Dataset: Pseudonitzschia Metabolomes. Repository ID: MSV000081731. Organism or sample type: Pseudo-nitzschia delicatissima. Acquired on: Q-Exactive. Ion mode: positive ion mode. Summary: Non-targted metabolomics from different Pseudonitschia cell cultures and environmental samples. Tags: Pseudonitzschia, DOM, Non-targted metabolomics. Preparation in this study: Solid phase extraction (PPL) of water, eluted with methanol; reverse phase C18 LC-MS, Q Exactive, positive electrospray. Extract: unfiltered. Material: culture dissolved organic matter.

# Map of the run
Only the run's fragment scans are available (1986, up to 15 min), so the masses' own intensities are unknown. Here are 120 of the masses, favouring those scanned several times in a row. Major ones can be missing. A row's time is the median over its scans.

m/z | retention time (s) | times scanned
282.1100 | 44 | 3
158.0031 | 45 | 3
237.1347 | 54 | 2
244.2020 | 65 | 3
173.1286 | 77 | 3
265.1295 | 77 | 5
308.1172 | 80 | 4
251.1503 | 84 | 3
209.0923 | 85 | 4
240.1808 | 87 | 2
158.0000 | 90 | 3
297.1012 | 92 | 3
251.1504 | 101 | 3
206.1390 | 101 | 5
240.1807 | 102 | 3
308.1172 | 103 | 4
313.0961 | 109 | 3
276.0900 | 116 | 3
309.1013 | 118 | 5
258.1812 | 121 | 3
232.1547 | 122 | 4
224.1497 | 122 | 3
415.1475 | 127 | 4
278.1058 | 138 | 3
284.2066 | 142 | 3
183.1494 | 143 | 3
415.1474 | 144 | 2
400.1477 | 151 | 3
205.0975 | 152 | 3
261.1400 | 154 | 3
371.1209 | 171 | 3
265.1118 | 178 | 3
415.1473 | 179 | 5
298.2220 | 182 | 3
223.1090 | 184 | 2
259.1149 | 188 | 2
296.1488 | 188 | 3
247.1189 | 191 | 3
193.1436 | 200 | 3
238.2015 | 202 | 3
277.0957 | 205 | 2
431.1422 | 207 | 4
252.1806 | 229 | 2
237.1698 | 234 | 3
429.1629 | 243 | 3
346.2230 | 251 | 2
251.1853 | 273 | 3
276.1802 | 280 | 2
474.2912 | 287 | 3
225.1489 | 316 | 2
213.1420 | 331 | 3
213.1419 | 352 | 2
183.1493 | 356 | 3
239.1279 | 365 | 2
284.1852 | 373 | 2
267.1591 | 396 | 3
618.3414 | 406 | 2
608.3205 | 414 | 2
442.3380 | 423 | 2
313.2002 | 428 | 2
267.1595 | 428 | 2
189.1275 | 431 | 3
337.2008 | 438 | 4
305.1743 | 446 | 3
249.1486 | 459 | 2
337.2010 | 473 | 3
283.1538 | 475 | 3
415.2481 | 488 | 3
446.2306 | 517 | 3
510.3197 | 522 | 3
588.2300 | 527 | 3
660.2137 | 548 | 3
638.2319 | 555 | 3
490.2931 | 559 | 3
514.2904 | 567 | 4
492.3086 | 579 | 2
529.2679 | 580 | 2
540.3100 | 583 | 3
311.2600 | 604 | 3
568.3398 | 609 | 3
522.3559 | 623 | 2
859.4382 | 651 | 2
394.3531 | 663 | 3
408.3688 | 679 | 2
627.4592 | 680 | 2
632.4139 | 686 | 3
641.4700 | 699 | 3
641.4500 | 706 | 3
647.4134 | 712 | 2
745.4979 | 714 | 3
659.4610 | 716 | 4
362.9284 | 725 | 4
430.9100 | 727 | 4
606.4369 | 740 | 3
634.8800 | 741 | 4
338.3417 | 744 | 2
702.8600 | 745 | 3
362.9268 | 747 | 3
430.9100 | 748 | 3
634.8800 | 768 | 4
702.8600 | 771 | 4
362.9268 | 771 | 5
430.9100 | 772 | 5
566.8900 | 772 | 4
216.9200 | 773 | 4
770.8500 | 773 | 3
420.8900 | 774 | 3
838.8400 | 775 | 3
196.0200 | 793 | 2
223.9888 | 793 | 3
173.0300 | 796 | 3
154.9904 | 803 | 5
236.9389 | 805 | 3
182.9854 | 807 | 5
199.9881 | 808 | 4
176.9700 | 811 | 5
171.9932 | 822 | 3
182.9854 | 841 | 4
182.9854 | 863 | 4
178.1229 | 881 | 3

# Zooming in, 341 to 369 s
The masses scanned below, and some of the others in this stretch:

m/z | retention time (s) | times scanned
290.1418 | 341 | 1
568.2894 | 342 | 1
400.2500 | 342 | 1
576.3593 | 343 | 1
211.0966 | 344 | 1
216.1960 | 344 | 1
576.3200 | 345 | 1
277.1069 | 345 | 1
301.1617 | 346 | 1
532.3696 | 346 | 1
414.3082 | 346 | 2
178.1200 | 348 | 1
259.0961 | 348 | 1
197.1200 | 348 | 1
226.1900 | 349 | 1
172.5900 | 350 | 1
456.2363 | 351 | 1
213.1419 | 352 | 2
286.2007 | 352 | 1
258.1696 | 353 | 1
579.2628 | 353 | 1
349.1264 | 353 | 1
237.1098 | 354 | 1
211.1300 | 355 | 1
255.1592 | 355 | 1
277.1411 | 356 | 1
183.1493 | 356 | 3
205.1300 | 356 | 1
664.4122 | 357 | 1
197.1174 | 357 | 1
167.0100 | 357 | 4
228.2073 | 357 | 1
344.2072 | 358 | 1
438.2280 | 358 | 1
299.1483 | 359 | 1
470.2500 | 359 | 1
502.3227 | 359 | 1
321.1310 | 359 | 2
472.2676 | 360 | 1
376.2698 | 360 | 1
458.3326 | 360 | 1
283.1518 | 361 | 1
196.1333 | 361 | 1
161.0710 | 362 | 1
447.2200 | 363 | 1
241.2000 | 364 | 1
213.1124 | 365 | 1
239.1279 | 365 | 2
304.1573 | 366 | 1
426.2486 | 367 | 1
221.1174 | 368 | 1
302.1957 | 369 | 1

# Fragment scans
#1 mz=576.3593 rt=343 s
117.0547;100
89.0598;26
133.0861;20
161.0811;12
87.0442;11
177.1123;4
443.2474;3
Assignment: Ion C25H54NO13+, likely [M+NH4]+ of C25H50O13; structure open. Likely class: Carboxylic acids and derivatives.
Ranked candidates for C25H50O13 [M+NH4]+: 29% CCOCCOCCOCCOCCOCCOCCOCCOCCOCCOCCOCC(=O)OC; 6% CCOC(=O)CCOCCOCCOCCOCCOCCOCCOCCOCCOCCOCCO; 65% other
Assigned peaks: m/z 161.0811 C7H13O4+; m/z 133.0861 C6H13O3+; m/z 117.0547 C5H9O3+; m/z 89.0598 C4H9O2+; m/z 87.0442 C4H7O2+

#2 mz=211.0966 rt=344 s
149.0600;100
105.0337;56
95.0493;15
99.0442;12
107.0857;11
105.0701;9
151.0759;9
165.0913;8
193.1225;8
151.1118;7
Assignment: Tentatively 2-(2-Hydroxyethoxy)ethyl benzoate, O=C(OCCOCCO)c1ccccc1 (C11H14O4, [M+H]+). Likely class: Benzene and substituted derivatives.
Ranked candidates for C11H14O4 [M+H]+: 56% 2-(2-Hydroxyethoxy)ethyl benzoate, O=C(OCCOCCO)c1ccccc1; 44% other
Assigned peaks: m/z 165.0913 C10H13O2+; m/z 151.0759 C9H11O2+; m/z 149.0600 C9H9O2+; m/z 107.0857 C8H11+; m/z 105.0701 C8H9+; m/z 105.0337 C7H5O+; m/z 99.0442 C5H7O2+; m/z 95.0493 C6H7O+

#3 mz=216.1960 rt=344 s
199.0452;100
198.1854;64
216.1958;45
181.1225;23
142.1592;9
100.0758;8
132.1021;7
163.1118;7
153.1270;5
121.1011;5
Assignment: Ion C12H26NO2+, likely [M+H]+ of C12H25NO2; structure open.

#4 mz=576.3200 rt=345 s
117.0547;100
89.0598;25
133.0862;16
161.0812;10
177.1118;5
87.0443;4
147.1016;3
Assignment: Ion C24H50NO14+, likely [M+NH4]+ of C24H46O14; structure open. Likely class: Carboxylic acids and derivatives.
Ranked candidates for C24H46O14 [M+NH4]+: 24% O=C(O)CCOCCOCCOCCOCCOCCOCCOCCOCCOCCOCCC(=O)O; 22% COC(=O)COCCOCCOCCOCCOCCOCCOCCOCCOCCOCC(=O)OC; 54% other
Assigned peaks: m/z 177.1118 C8H17O4+; m/z 161.0812 C7H13O4+; m/z 133.0862 C6H13O3+; m/z 117.0547 C5H9O3+; m/z 89.0598 C4H9O2+; m/z 87.0443 C4H7O2+

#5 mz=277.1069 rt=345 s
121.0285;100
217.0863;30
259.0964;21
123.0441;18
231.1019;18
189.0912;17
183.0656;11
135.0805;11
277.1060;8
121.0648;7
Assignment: Ion C15H17O5+, likely [M+H]+ of C15H16O5; structure open.
Assigned peaks: m/z 277.1060 precursor; m/z 259.0964 C15H15O4+; m/z 231.1019 C14H15O3+; m/z 217.0863 C13H13O3+; m/z 189.0912 C12H13O2+; m/z 183.0656 C9H11O4+; m/z 135.0805 C9H11O+; m/z 123.0441 C7H7O2+; m/z 121.0648 C8H9O+; m/z 121.0285 C7H5O2+

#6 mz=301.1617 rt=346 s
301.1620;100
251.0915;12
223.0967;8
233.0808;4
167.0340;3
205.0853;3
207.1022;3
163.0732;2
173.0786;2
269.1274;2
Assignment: Best ion formula, uncertain: C13H26NaO6+. Another ion of the same compound would help confirm this.

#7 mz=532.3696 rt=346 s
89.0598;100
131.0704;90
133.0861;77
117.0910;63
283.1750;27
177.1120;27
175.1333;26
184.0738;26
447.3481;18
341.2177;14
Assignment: Ion C24H54NO11+, likely [M+NH4]+ of C24H50O11; structure open. Likely class: Organooxygen compounds.
Ranked candidates for C24H50O11 [M+NH4]+: 16% CC(CO)OCC(C)OCC(C)OCC(C)OCCOCCOCCOCCOCCOCCO (in silico); 84% other
Assigned peaks: m/z 341.2177 C15H33O8+; m/z 283.1750 C12H27O7+; m/z 177.1120 C8H17O4+; m/z 175.1333 C9H19O3+; m/z 133.0861 C6H13O3+; m/z 131.0704 C6H11O3+; m/z 117.0910 C6H13O2+; m/z 89.0598 C4H9O2+

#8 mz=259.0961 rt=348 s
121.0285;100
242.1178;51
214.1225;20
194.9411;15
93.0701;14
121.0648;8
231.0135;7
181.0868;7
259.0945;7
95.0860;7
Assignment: Ion formula C15H15O4+; adduct and structure open.
Assigned peaks: m/z 259.0945 precursor; m/z 121.0648 C8H9O+; m/z 121.0285 C7H5O2+; m/z 95.0860 C7H11+; m/z 93.0701 C7H9+

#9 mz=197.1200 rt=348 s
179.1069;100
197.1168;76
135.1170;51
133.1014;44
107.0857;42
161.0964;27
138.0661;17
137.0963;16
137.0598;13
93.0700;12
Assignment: Ion C11H17O3+, likely [M+H]+ of C11H16O3; structure open.
Ranked candidates for C11H16O3 [M+H]+: 29% Loliolide, CC1(C)CC(O)CC2(C)OC(=O)C=C12; 71% other
Assigned peaks: m/z 197.1168 precursor; m/z 179.1069 C11H15O2+; m/z 161.0964 C11H13O+; m/z 137.0963 C9H13O+; m/z 137.0598 C8H9O2+; m/z 135.1170 C10H15+; m/z 133.1014 C10H13+; m/z 107.0857 C8H11+; m/z 93.0700 C7H9+

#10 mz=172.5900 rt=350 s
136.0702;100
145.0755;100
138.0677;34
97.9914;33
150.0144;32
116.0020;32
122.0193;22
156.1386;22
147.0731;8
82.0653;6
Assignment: No confident match or formula.

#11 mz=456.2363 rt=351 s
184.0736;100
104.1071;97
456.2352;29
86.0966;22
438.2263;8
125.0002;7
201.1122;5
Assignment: A weak lead: LPC 11:1;O2, C19H38NO9P, [M+H]+.
Assigned peaks: m/z 456.2352 precursor; m/z 438.2263 C19H37NO8P+; m/z 201.1122 C10H17O4+; m/z 184.0736 C5H15NO4P+; m/z 125.0002 C2H6O4P+; m/z 104.1071 C5H14NO+; m/z 86.0966 C5H12N+

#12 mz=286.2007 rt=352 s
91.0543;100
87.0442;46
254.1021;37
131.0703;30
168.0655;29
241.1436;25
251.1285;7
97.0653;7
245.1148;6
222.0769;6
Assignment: Best ion formula, uncertain: C15H28NO4+.
Assigned peaks: m/z 241.1436 C13H21O4+; m/z 131.0703 C6H11O3+; m/z 97.0653 C6H9O+; m/z 91.0543 C7H7+; m/z 87.0442 C4H7O2+

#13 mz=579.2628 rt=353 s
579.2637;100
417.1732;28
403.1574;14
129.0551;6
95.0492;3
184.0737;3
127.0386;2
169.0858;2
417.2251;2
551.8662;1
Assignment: Small ions: 129.0551 C6H9O3+, 95.0492 C6H7O+. Ranked ion formulas (unconfirmed): C30H43O9S+ 0.09.

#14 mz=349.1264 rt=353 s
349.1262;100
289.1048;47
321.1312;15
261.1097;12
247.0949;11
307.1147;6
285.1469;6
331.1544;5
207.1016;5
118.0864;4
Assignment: Ion C16H22NaO7+, likely [M+Na]+ of C16H22O7; structure open.
Ranked candidates for C16H22O7 [M+Na]+: 6% (3,5-diacetyloxy-7-hydroxy-1-adamantyl) acetate, CC(=O)OC12CC3(O)CC(OC(C)=O)(C1)CC(OC(C)=O)(C3)C2; 4% CC=CC1OC2CC(C)OC(=O)C2C(OC(C)=O)C1OC(C)=O; 4% CC(=O)OCC1OC2C(OC(C)=O)OC3CC14CCCCC24O3; 86% other
Assigned peaks: m/z 349.1262 precursor; m/z 321.1312 C15H22NaO6+; m/z 307.1147 C14H20NaO6+; m/z 289.1048 C14H18NaO5+; m/z 261.1097 C13H18NaO4+; m/z 247.0949 C12H16NaO4+; m/z 207.1016 C12H15O3+

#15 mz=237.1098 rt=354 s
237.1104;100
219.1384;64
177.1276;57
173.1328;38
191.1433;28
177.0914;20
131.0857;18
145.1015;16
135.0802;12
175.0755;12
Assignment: Best ion formula, uncertain: C11H18NaO4+.

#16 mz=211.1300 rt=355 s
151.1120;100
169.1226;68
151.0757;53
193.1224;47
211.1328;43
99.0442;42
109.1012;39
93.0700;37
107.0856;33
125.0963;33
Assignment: Small ions: 169.1226 C10H17O2+.

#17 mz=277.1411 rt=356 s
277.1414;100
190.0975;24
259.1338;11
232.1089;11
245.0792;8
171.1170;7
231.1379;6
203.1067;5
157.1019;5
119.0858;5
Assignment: Best ion formula, uncertain: C14H22NaO4+. A better scan would help confirm this.
Assigned peaks: m/z 277.1414 precursor; m/z 203.1067 C13H15O2+; m/z 171.1170 C13H15+; m/z 157.1019 C12H13+; m/z 119.0858 C9H11+

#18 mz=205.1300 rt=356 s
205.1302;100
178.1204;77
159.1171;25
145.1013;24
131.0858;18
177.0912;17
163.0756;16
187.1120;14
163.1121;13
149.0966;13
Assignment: Not annotated.

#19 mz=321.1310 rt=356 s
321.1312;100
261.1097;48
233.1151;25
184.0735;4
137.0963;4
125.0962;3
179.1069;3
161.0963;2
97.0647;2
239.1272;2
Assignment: Ion C15H22NaO6+, likely [M+Na]+ of C15H22O6; structure open.
Assigned peaks: m/z 321.1312 precursor; m/z 261.1097 C13H18NaO4+; m/z 239.1272 C13H19O4+; m/z 233.1151 C12H18NaO3+; m/z 179.1069 C11H15O2+; m/z 161.0963 C11H13O+; m/z 137.0963 C9H13O+; m/z 125.0962 C8H13O+; m/z 97.0647 C6H9O+

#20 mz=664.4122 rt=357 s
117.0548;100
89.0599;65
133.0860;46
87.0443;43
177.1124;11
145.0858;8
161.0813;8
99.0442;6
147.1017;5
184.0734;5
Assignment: Ion C29H62NO15+, likely [M+NH4]+ of C29H58O15; structure open.
Ranked candidates for C29H58O15 [M+NH4]+: 17% CCOCCOCCOCCOCCOCCOCCOCCOCCOCCOCCOCCOCCOCC(=O)OC; 5% CCOC(=O)CCOCCOCCOCCOCCOCCOCCOCCOCCOCCOCCOCCOCCO; 78% other
Assigned peaks: m/z 177.1124 C8H17O4+; m/z 161.0813 C7H13O4+; m/z 147.1017 C7H15O3+; m/z 145.0858 C7H13O3+; m/z 133.0860 C6H13O3+; m/z 117.0548 C5H9O3+; m/z 99.0442 C5H7O2+; m/z 89.0599 C4H9O2+; m/z 87.0443 C4H7O2+

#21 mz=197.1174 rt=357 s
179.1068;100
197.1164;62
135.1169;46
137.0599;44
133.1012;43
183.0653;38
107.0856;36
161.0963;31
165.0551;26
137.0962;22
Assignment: Ion formula C11H17O3+; adduct and structure open.
Assigned peaks: m/z 197.1164 precursor; m/z 179.1068 C11H15O2+; m/z 161.0963 C11H13O+; m/z 137.0962 C9H13O+; m/z 137.0599 C8H9O2+; m/z 135.1169 C10H15+; m/z 133.1012 C10H13+; m/z 107.0856 C8H11+

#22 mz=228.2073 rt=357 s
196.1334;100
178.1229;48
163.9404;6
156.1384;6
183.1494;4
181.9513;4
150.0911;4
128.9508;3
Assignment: Best ion formula, uncertain: C12H26N3O+. A better scan would help confirm this. Some main peaks are unassigned, so the spectrum may be mixed.

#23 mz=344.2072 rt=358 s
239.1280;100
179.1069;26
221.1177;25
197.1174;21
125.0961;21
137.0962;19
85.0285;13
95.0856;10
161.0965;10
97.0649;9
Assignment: Ion C17H30NO6+, likely [M+NH4]+ of C17H26O6; structure open.
Assigned peaks: m/z 239.1280 C13H19O4+; m/z 197.1174 C11H17O3+; m/z 179.1069 C11H15O2+; m/z 161.0965 C11H13O+; m/z 137.0962 C9H13O+; m/z 125.0961 C8H13O+; m/z 97.0649 C6H9O+; m/z 95.0856 C7H11+; m/z 85.0285 C4H5O2+

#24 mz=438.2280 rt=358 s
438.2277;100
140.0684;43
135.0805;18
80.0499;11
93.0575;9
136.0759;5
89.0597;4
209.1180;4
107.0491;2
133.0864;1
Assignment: Ion formula C26H32NO5+; adduct and structure open. A better scan would help confirm this.

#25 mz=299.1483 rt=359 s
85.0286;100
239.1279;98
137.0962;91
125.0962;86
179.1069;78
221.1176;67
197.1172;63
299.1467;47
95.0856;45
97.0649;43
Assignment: Elutes with scan 19, and together they fit one molecule, C15H22O6, as [M+Na]+ there and [M+H]+ here. The ion is then C15H23O6+.
Assigned peaks: m/z 299.1467 precursor; m/z 239.1279 C13H19O4+; m/z 221.1176 C13H17O3+; m/z 197.1172 C11H17O3+; m/z 179.1069 C11H15O2+; m/z 137.0962 C9H13O+; m/z 125.0962 C8H13O+; m/z 97.0649 C6H9O+; m/z 95.0856 C7H11+; m/z 85.0286 C4H5O2+

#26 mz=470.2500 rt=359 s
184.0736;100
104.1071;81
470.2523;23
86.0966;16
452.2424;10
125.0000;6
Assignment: Ranked ion formulas (unconfirmed): C20H41NO9P+ 0.60; C25H37NNaO6+ 0.37. If right, neutral C20H40NO9P, [M+H]+. If C20H41NO9P+: fragments: 452.2424 C20H39NO8P+, 184.0736 C5H15NO4P+, 125.0000 C2H6O4P+, 104.1071 C5H14NO+, 86.0966 C5H12N+.

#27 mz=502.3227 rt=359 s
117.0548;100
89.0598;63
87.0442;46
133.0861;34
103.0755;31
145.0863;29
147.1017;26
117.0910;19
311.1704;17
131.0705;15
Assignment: Ion C22H48NO11+, likely [M+NH4]+ of C22H44O11; structure open.
Ranked candidates for C22H44O11 [M+NH4]+: 23% COC(=O)COCCOCCOCCOCCOCCOCCOCCOCCOC(C)C; 18% CCOCCOCCOCCOCCOCCOCCOCCOCCOCCC(=O)OC; 9% CCOC(=O)CCOCCOCCOCCOCCOCCOCCOCCOCCOC; 50% other
Assigned peaks: m/z 311.1704 C13H27O8+; m/z 147.1017 C7H15O3+; m/z 145.0863 C7H13O3+; m/z 133.0861 C6H13O3+; m/z 131.0705 C6H11O3+; m/z 117.0910 C6H13O2+; m/z 117.0548 C5H9O3+; m/z 103.0755 C5H11O2+; m/z 89.0598 C4H9O2+; m/z 87.0442 C4H7O2+

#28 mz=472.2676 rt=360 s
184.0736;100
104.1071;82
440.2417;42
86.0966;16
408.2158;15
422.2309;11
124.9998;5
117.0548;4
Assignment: Neutral losses: CH4O to 440.2417. Small ions: 104.1071 C5H14NO+, 86.0966 C5H12N+. Often a marker: 104.1071 (choline); isomers are possible. Ranked ion formulas (unconfirmed): C20H43NO9P+ 0.43; C25H39NNaO6+ 0.12.

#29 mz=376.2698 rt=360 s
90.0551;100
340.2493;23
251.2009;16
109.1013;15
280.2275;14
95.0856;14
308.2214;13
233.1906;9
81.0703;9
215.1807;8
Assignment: Ion C19H38NO6+, likely [M+H]+ of C19H37NO6; structure open. Likely class: Carboxylic acids and derivatives.
Assigned peaks: m/z 340.2493 C19H34NO4+; m/z 308.2214 C18H30NO3+; m/z 280.2275 C17H30NO2+; m/z 251.2009 C16H27O2+; m/z 233.1906 C16H25O+; m/z 215.1807 C16H23+; m/z 109.1013 C8H13+; m/z 95.0856 C7H11+; m/z 90.0551 C3H8NO2+; m/z 81.0703 C6H9+

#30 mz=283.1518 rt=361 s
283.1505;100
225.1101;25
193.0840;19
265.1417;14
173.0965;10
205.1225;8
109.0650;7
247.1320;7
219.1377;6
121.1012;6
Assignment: Neutral losses: H2O to 265.1417. Small ions: 121.1012 C9H13+. Ranked ion formulas (unconfirmed): C13H24NaO5+ 0.50.

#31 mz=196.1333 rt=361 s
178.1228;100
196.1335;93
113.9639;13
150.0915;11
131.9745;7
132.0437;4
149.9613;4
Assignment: Ion formula C11H18NO2+; adduct and structure open. May be an in-source fragment.
Assigned peaks: m/z 196.1335 precursor; m/z 178.1228 C11H16NO+; m/z 150.0915 C9H12NO+

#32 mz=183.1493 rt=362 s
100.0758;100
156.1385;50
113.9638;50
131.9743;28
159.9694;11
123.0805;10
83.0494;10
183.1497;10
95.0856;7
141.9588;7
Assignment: Ion C10H19N2O+, likely [M+H]+ of C10H18N2O; structure open.
Assigned peaks: m/z 183.1497 precursor; m/z 156.1385 C9H18NO+; m/z 123.0805 C8H11O+; m/z 100.0758 C5H10NO+; m/z 95.0856 C7H11+; m/z 83.0494 C5H7O+

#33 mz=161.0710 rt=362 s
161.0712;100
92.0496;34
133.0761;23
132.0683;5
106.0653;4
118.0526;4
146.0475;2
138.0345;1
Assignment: Ion C9H9N2O+, likely [M+H]+ of C9H8N2O; structure open.
Assigned peaks: m/z 161.0712 precursor; m/z 133.0761 C8H9N2+; m/z 132.0683 C8H8N2+•; m/z 118.0526 C7H6N2+•; m/z 106.0653 C7H8N+; m/z 92.0496 C6H6N+

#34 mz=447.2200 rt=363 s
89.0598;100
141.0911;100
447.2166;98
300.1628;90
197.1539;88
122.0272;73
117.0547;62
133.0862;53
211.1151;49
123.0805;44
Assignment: Small ions: 141.0911 C8H13O2+, 133.0862 C6H13O3+, 123.0805 C8H11O+, 117.0547 C5H9O3+, 89.0598 C4H9O2+. Often a marker: 133.0862 (polyethylene glycol unit), 89.0598 (polyethylene glycol unit); isomers are possible.

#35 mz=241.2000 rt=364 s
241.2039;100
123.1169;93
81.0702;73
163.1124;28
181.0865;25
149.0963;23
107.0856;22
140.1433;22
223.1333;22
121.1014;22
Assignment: Small ions: 123.1169 C9H15+, 81.0702 C6H9+.

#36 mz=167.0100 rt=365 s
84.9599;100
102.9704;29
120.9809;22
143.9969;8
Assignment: Probably not a sample metabolite as such: calcium adduct ion, CaC3H8N2O2Na+.

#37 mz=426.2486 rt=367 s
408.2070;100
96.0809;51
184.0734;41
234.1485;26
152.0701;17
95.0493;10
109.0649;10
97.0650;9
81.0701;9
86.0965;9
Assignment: Small ions: 109.0649 C7H9O+, 97.0650 C6H9O+, 96.0809 C6H10N+, 95.0493 C6H7O+, 86.0965 C5H12N+, 81.0701 C6H9+.

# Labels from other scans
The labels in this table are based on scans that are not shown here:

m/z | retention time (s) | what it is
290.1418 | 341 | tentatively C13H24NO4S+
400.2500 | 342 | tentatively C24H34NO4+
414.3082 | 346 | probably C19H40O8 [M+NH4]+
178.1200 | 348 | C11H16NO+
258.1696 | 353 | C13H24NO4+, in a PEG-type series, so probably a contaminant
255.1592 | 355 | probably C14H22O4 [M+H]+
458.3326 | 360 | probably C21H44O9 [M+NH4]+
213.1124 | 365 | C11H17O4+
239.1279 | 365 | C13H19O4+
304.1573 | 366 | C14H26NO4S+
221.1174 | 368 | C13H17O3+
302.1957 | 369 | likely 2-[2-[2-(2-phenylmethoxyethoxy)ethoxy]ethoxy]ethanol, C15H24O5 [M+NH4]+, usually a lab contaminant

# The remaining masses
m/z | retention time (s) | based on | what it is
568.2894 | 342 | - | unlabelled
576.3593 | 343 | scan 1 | probably C25H50O13 [M+NH4]+
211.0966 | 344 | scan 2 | tentatively 2-(2-Hydroxyethoxy)ethyl benzoate, C11H14O4 [M+H]+, usually a lab contaminant
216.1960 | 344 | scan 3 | probably C12H25NO2 [M+H]+
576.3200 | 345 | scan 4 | probably C24H46O14 [M+NH4]+
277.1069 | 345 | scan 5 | probably C15H16O5 [M+H]+
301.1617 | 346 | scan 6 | tentatively C13H26NaO6+
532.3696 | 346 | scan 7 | probably C24H50O11 [M+NH4]+, in a PEG-type series, so probably a contaminant
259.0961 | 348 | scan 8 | C15H15O4+
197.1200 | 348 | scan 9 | probably C11H16O3 [M+H]+
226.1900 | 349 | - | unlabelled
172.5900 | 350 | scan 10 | unlabelled
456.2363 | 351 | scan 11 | tentatively LPC 11:1;O2, C19H38NO9P [M+H]+
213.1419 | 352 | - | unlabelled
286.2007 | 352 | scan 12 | tentatively C15H28NO4+
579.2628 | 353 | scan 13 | unlabelled
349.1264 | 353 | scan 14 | probably C16H22O7 [M+Na]+
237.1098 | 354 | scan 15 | tentatively C11H18NaO4+
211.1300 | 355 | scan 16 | unlabelled
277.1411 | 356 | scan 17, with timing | probably [M+Na]+ of the molecule that gives 255.1592 (C14H22O4)
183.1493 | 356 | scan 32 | probably C10H18N2O [M+H]+
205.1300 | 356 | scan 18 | unlabelled
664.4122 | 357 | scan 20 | probably C29H58O15 [M+NH4]+
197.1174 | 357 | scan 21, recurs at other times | C11H17O3+ (perhaps background, or a peak's tail)
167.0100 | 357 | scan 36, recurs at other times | probably a calcium adduct ion (perhaps background, or a peak's tail)
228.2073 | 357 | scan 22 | tentatively C12H26N3O+ (the spectrum may be mixed)
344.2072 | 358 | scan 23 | probably C17H26O6 [M+NH4]+
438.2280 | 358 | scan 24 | probably C26H32NO5+
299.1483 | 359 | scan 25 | probably C15H22O6 [M+H]+
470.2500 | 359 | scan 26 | unlabelled
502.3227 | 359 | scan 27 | probably C22H44O11 [M+NH4]+
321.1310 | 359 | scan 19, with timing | probably [M+Na]+ of the molecule that gives 299.1483 (C15H22O6)
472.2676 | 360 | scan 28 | unlabelled
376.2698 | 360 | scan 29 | probably C19H37NO6 [M+H]+
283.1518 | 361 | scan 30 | unlabelled
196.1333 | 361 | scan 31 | C11H18NO2+
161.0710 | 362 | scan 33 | probably C9H8N2O [M+H]+
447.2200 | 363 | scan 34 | unlabelled
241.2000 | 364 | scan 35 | unlabelled
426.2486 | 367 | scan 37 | unlabelled

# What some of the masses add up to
- At 355 s, 2 masses probably come from one molecule, C14H22O4: 255.1592 [M+H]+ and 277.1411 [M+Na]+.
- At 359 s, 2 masses probably come from one molecule, C15H22O6: 299.1483 [M+H]+ and 321.1310 [M+Na]+.